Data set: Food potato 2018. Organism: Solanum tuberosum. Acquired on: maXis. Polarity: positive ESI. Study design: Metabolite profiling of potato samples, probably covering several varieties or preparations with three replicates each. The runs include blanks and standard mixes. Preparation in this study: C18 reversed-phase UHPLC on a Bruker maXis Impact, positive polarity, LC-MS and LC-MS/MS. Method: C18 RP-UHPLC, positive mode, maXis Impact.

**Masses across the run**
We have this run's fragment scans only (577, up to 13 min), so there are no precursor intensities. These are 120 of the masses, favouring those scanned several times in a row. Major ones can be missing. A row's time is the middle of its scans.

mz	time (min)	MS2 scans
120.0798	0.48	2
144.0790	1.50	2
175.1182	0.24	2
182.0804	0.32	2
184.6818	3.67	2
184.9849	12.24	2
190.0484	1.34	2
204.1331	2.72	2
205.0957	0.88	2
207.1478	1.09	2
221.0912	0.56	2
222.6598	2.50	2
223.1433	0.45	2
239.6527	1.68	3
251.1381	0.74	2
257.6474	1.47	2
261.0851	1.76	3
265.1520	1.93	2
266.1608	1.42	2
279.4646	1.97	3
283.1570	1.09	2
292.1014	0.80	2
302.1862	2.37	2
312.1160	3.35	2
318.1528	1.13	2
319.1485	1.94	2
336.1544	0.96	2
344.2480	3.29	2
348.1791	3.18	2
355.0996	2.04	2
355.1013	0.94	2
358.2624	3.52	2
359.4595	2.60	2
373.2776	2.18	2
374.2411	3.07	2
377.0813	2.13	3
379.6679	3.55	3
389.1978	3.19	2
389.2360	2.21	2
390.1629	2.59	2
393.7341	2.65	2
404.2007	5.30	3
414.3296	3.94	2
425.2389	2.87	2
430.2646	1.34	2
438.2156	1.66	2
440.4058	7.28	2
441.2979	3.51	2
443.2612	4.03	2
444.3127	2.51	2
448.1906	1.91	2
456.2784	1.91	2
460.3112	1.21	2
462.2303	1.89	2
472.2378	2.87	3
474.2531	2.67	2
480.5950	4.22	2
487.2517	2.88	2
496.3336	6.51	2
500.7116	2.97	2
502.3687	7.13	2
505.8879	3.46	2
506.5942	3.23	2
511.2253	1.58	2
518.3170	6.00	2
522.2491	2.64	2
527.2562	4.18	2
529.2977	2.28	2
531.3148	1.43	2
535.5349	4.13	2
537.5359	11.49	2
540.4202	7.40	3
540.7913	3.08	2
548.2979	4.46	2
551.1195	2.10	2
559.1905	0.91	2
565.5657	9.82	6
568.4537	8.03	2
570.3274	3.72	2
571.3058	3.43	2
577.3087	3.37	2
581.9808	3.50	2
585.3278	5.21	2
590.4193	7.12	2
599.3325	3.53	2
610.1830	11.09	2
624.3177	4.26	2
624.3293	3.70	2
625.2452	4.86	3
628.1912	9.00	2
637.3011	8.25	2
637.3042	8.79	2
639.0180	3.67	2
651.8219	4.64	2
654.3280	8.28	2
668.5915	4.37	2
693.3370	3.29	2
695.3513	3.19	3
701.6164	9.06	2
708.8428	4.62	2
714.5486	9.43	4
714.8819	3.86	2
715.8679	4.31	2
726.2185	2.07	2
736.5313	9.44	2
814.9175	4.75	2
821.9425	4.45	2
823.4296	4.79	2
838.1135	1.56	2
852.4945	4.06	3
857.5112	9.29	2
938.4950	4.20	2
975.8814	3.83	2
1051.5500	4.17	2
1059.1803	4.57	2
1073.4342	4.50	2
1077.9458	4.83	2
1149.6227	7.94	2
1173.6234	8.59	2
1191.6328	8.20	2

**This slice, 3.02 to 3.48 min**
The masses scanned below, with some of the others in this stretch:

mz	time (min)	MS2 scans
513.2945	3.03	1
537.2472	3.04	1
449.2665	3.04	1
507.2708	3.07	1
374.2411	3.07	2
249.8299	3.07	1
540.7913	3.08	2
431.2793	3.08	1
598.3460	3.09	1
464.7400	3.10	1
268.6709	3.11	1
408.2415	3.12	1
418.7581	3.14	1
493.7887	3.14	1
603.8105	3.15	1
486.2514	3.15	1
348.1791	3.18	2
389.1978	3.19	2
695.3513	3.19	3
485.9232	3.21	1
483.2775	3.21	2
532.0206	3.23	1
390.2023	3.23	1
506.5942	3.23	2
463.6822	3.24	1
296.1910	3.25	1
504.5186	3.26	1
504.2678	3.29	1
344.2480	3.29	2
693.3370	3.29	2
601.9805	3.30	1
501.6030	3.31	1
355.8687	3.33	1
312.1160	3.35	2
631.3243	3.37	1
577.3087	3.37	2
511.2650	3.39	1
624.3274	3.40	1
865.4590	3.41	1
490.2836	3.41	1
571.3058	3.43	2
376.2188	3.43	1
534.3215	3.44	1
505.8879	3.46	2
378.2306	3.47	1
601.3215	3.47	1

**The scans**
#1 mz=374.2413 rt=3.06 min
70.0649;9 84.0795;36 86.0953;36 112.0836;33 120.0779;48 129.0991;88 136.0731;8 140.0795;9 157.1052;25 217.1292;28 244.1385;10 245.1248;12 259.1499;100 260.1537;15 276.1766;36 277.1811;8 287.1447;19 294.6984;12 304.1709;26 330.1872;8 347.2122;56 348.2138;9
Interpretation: Fragments with one fitting formula: 86.0953 C5H12N+, 84.0795 C5H10N+, 70.0649 C4H8N+. Often a marker: 86.0953 (leucine or isoleucine immonium), 84.0795 (lysine or pipecolate immonium); isomers are possible. No confident formula. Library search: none.

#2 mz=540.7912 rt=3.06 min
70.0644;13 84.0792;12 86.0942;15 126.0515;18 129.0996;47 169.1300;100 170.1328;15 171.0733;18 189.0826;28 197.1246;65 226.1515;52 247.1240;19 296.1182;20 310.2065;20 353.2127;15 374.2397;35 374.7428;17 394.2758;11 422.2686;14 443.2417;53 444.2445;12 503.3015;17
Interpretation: Fragments with one fitting formula: 86.0942 C5H12N+, 84.0792 C5H10N+, 70.0644 C4H8N+. Often a marker: 86.0942 (leucine or isoleucine immonium); isomers are possible. No confident formula. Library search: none.

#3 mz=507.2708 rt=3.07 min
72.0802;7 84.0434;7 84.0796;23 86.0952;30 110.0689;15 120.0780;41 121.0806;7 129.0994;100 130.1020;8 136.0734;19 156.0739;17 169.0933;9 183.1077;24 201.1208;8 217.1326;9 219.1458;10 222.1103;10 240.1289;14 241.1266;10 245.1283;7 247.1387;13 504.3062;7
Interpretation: Fragments with one fitting formula: 86.0952 C5H12N+, 84.0796 C5H10N+, 72.0802 C4H10N+. Often a marker: 86.0952 (leucine or isoleucine immonium), 84.0796 (lysine or pipecolate immonium); isomers are possible. No confident formula. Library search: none.

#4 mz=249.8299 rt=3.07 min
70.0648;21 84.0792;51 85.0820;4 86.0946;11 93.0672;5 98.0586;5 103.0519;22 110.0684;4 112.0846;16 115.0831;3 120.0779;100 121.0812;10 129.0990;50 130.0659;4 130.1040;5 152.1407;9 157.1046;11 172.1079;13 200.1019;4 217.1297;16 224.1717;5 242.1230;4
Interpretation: No confident formula. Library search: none.

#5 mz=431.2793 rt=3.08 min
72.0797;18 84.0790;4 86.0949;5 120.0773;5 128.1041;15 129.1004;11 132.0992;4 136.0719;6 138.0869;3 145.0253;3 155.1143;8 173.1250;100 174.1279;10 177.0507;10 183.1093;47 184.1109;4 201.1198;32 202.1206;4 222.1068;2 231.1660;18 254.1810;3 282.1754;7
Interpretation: Likely formula C20H38N4O6 ([M+H]+, ion C20H39N4O6+). This scan alone may not settle the call.
Peaks: 72.0797 C4H10N+ | 84.0790 C5H10N+ | 86.0949 C5H12N+ | 177.0507 C5H9N2O5+ | 183.1093 C9H15N2O2+ | 201.1198 C9H17N2O3+ | 231.1660 C11H23N2O3+

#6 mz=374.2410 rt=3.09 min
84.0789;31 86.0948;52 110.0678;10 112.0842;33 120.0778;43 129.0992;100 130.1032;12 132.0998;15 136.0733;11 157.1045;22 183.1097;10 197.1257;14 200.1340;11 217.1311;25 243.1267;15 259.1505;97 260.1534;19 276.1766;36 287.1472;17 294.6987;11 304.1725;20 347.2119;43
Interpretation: Fragments with one fitting formula: 86.0948 C5H12N+, 84.0789 C5H10N+. Often a marker: 86.0948 (leucine or isoleucine immonium), 84.0789 (lysine or pipecolate immonium); isomers are possible. No confident formula. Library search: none.

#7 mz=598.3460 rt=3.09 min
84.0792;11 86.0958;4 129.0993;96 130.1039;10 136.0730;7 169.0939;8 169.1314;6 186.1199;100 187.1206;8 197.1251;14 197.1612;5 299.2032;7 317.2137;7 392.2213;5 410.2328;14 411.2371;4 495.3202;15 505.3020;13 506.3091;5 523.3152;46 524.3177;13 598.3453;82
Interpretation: Likely formula C27H47N7O8 ([M+H]+, ion C27H48N7O8+). Class: Polypeptides.
Peaks: 84.0792 C5H10N+ | 169.1314 C9H17N2O+ | 317.2137 C14H29N4O4+ | 505.3020 C26H41N4O6+ | 506.3091 C22H44N5O8+ | 523.3152 C25H43N6O6+ | 598.3453 C27H48N7O8+ precursor

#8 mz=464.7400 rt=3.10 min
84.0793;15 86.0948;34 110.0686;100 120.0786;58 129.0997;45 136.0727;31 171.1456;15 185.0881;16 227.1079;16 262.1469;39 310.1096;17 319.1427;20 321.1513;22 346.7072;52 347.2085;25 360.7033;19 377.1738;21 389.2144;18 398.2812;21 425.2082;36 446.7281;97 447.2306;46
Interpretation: Mass differences fit H2O to 446.7281. Fragments with one fitting formula: 86.0948 C5H12N+, 84.0793 C5H10N+. Often a marker: 86.0948 (leucine or isoleucine immonium); isomers are possible. No confident formula. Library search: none.

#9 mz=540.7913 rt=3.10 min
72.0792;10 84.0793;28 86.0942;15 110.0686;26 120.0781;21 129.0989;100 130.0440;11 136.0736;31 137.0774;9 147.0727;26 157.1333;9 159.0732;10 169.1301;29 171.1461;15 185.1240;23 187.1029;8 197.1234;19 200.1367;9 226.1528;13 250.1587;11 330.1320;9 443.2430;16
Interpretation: Fragments with one fitting formula: 157.1333 C8H17N2O+, 86.0942 C5H12N+, 84.0793 C5H10N+, 72.0792 C4H10N+. Often a marker: 86.0942 (leucine or isoleucine immonium), 84.0793 (lysine or pipecolate immonium); isomers are possible. No confident formula. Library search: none.

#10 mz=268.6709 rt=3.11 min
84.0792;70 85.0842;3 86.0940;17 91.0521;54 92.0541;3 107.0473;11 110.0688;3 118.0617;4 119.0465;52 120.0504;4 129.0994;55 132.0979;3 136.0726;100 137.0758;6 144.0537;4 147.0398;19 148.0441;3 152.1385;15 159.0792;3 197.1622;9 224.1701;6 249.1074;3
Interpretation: No confident formula. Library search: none.

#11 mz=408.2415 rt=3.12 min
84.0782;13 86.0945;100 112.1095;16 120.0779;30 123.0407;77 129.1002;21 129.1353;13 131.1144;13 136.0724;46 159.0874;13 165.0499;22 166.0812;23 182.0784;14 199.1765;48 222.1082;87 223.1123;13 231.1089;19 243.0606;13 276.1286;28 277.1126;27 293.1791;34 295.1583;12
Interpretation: Fragments with one fitting formula: 112.1095 C7H14N+, 86.0945 C5H12N+. Often a marker: 86.0945 (leucine or isoleucine immonium); isomers are possible. No confident formula. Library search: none.

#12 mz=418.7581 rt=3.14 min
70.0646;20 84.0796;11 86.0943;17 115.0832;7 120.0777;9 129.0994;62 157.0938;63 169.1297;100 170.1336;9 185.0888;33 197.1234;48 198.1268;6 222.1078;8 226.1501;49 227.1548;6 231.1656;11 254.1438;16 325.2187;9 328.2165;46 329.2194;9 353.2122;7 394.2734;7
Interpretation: Fragments with one fitting formula: 86.0943 C5H12N+, 84.0796 C5H10N+, 70.0646 C4H8N+. Often a marker: 86.0943 (leucine or isoleucine immonium), 70.0646 (proline immonium); isomers are possible. No confident formula. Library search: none.

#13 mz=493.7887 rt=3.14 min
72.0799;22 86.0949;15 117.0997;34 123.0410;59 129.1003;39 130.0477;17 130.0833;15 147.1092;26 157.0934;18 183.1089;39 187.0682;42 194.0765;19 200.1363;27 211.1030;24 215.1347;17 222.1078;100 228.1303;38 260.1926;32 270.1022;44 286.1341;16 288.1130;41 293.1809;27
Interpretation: Fragments with one fitting formula: 117.0997 C5H13N2O+, 86.0949 C5H12N+, 72.0799 C4H10N+. Often a marker: 86.0949 (leucine or isoleucine immonium); isomers are possible. No confident formula. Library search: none.

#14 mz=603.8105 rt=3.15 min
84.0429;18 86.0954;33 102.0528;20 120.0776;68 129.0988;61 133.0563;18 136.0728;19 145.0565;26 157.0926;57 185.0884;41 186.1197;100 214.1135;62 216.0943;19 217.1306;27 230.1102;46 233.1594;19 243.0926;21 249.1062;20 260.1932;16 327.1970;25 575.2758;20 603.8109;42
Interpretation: Fragments with one fitting formula: 102.0528 C4H8NO2+, 86.0954 C5H12N+. Often a marker: 86.0954 (leucine or isoleucine immonium); isomers are possible. No confident formula. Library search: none.

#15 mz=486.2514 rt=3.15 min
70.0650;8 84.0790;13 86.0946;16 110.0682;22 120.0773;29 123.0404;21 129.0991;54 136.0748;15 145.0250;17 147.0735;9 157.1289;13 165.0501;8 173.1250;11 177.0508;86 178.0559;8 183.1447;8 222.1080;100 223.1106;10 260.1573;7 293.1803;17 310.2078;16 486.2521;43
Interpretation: Likely formula C26H35N3O6 ([M+H]+, ion C26H36N3O6+). This scan alone may not settle the call.
Peaks: 70.0650 C4H8N+ | 84.0790 C5H10N+ | 86.0946 C5H12N+ | 123.0404 C2H7N2O4+ | 136.0748 C8H10NO+ | 147.0735 C5H11N2O3+ | 165.0501 C4H9N2O5+ | 260.1573 C11H22N3O4+ | 310.2078 C16H28N3O3+ | 486.2521 C26H36N3O6+ precursor
Candidates for C26H35N3O6 [M+H]+, with the chance of each: 14% COc1cc(C=CC(=O)NCCCCNCCCNC(=O)CCc2ccc(O)c(O)c2)ccc1O (in silico) | 86% something else

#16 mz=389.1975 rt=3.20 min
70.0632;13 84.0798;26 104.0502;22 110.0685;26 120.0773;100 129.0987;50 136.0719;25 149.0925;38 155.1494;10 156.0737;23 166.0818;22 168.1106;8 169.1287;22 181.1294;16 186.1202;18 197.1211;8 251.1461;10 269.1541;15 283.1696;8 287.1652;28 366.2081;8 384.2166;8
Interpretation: Mass differences fit C8H13NO5 to 186.1202. Fragments with one fitting formula: 84.0798 C5H10N+, 70.0632 C4H8N+. Often a marker: 84.0798 (lysine or pipecolate immonium); isomers are possible. No confident formula. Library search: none.

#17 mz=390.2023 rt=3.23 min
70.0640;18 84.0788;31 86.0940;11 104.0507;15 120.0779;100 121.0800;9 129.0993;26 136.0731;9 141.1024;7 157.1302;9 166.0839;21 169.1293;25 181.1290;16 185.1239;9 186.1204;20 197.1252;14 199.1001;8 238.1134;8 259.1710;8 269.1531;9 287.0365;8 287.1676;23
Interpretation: Fragments with one fitting formula: 141.1024 C7H13N2O+, 86.0940 C5H12N+, 84.0788 C5H10N+, 70.0640 C4H8N+. Often a marker: 84.0788 (lysine or pipecolate immonium), 70.0640 (proline immonium); isomers are possible. No confident formula. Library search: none.

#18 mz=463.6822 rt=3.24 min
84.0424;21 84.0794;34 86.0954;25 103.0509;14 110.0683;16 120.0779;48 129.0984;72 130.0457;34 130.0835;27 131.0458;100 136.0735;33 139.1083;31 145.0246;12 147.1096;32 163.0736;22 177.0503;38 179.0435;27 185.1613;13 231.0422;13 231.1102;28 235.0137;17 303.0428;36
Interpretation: Fragments with one fitting formula: 86.0954 C5H12N+, 84.0794 C5H10N+. Often a marker: 86.0954 (leucine or isoleucine immonium), 84.0794 (lysine or pipecolate immonium); isomers are possible. No confident formula. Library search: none.

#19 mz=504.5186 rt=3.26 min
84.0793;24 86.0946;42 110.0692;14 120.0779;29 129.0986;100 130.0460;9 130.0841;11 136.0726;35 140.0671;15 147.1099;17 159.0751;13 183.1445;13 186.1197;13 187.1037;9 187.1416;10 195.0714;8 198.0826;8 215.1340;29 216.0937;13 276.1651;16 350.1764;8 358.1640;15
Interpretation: Fragments with one fitting formula: 147.1099 C6H15N2O2+, 86.0946 C5H12N+, 84.0793 C5H10N+. Often a marker: 86.0946 (leucine or isoleucine immonium), 84.0793 (lysine or pipecolate immonium); isomers are possible. No confident formula. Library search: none.

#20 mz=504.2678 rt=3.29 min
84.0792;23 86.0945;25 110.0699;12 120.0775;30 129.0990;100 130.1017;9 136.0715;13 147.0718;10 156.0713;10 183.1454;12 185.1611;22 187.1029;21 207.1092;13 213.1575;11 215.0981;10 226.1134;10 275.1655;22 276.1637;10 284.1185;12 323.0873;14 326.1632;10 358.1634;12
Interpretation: Ion formula probably C26H38N3O7+. Another ion of the same compound would help confirm this.
Peaks: 84.0792 C5H10N+ | 86.0945 C5H12N+ | 110.0699 C5H8N3+ | 207.1092 C11H15N2O2+ | 213.1575 C11H21N2O2+ | 284.1185 C12H18N3O5+ | 323.0873 C14H15N2O7+ | 358.1634 C20H24NO5+

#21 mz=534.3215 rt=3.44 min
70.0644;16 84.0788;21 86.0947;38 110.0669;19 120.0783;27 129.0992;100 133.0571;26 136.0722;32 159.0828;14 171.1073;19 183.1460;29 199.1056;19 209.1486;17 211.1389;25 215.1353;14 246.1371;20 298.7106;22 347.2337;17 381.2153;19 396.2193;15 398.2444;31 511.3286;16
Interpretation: Fragments with one fitting formula: 86.0947 C5H12N+, 84.0788 C5H10N+, 70.0644 C4H8N+. Often a marker: 86.0947 (leucine or isoleucine immonium), 84.0788 (lysine or pipecolate immonium), 70.0644 (proline immonium); isomers are possible. No confident formula. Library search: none.

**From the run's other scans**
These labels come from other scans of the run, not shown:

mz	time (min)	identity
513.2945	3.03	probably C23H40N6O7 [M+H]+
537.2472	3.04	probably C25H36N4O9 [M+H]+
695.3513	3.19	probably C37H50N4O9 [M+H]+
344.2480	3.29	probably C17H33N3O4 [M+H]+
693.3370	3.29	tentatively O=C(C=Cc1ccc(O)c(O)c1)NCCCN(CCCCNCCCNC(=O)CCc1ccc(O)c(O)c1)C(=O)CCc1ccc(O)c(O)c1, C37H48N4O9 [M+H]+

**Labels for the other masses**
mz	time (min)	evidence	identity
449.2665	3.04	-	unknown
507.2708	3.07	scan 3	unknown
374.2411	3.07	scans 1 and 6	unknown
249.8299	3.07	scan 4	unknown
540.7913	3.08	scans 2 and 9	unknown
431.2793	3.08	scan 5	probably C20H38N4O6 [M+H]+
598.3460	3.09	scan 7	probably C27H47N7O8 [M+H]+
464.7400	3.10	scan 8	unknown
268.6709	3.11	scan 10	unknown
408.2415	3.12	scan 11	unknown
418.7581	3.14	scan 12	unknown
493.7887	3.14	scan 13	unknown
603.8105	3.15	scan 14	unknown
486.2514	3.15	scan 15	probably C26H35N3O6 [M+H]+
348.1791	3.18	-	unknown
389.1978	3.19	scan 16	unknown
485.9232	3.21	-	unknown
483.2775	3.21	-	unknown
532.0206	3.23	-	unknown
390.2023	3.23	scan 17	unknown
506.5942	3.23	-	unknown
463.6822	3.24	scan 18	unknown
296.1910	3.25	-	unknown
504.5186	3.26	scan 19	unknown
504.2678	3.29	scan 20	tentatively C26H38N3O7+
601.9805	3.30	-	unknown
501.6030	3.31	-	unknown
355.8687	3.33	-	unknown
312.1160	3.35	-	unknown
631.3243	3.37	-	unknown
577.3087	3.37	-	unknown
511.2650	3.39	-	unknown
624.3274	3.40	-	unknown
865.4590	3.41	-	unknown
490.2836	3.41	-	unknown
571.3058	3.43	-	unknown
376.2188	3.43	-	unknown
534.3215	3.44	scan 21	unknown
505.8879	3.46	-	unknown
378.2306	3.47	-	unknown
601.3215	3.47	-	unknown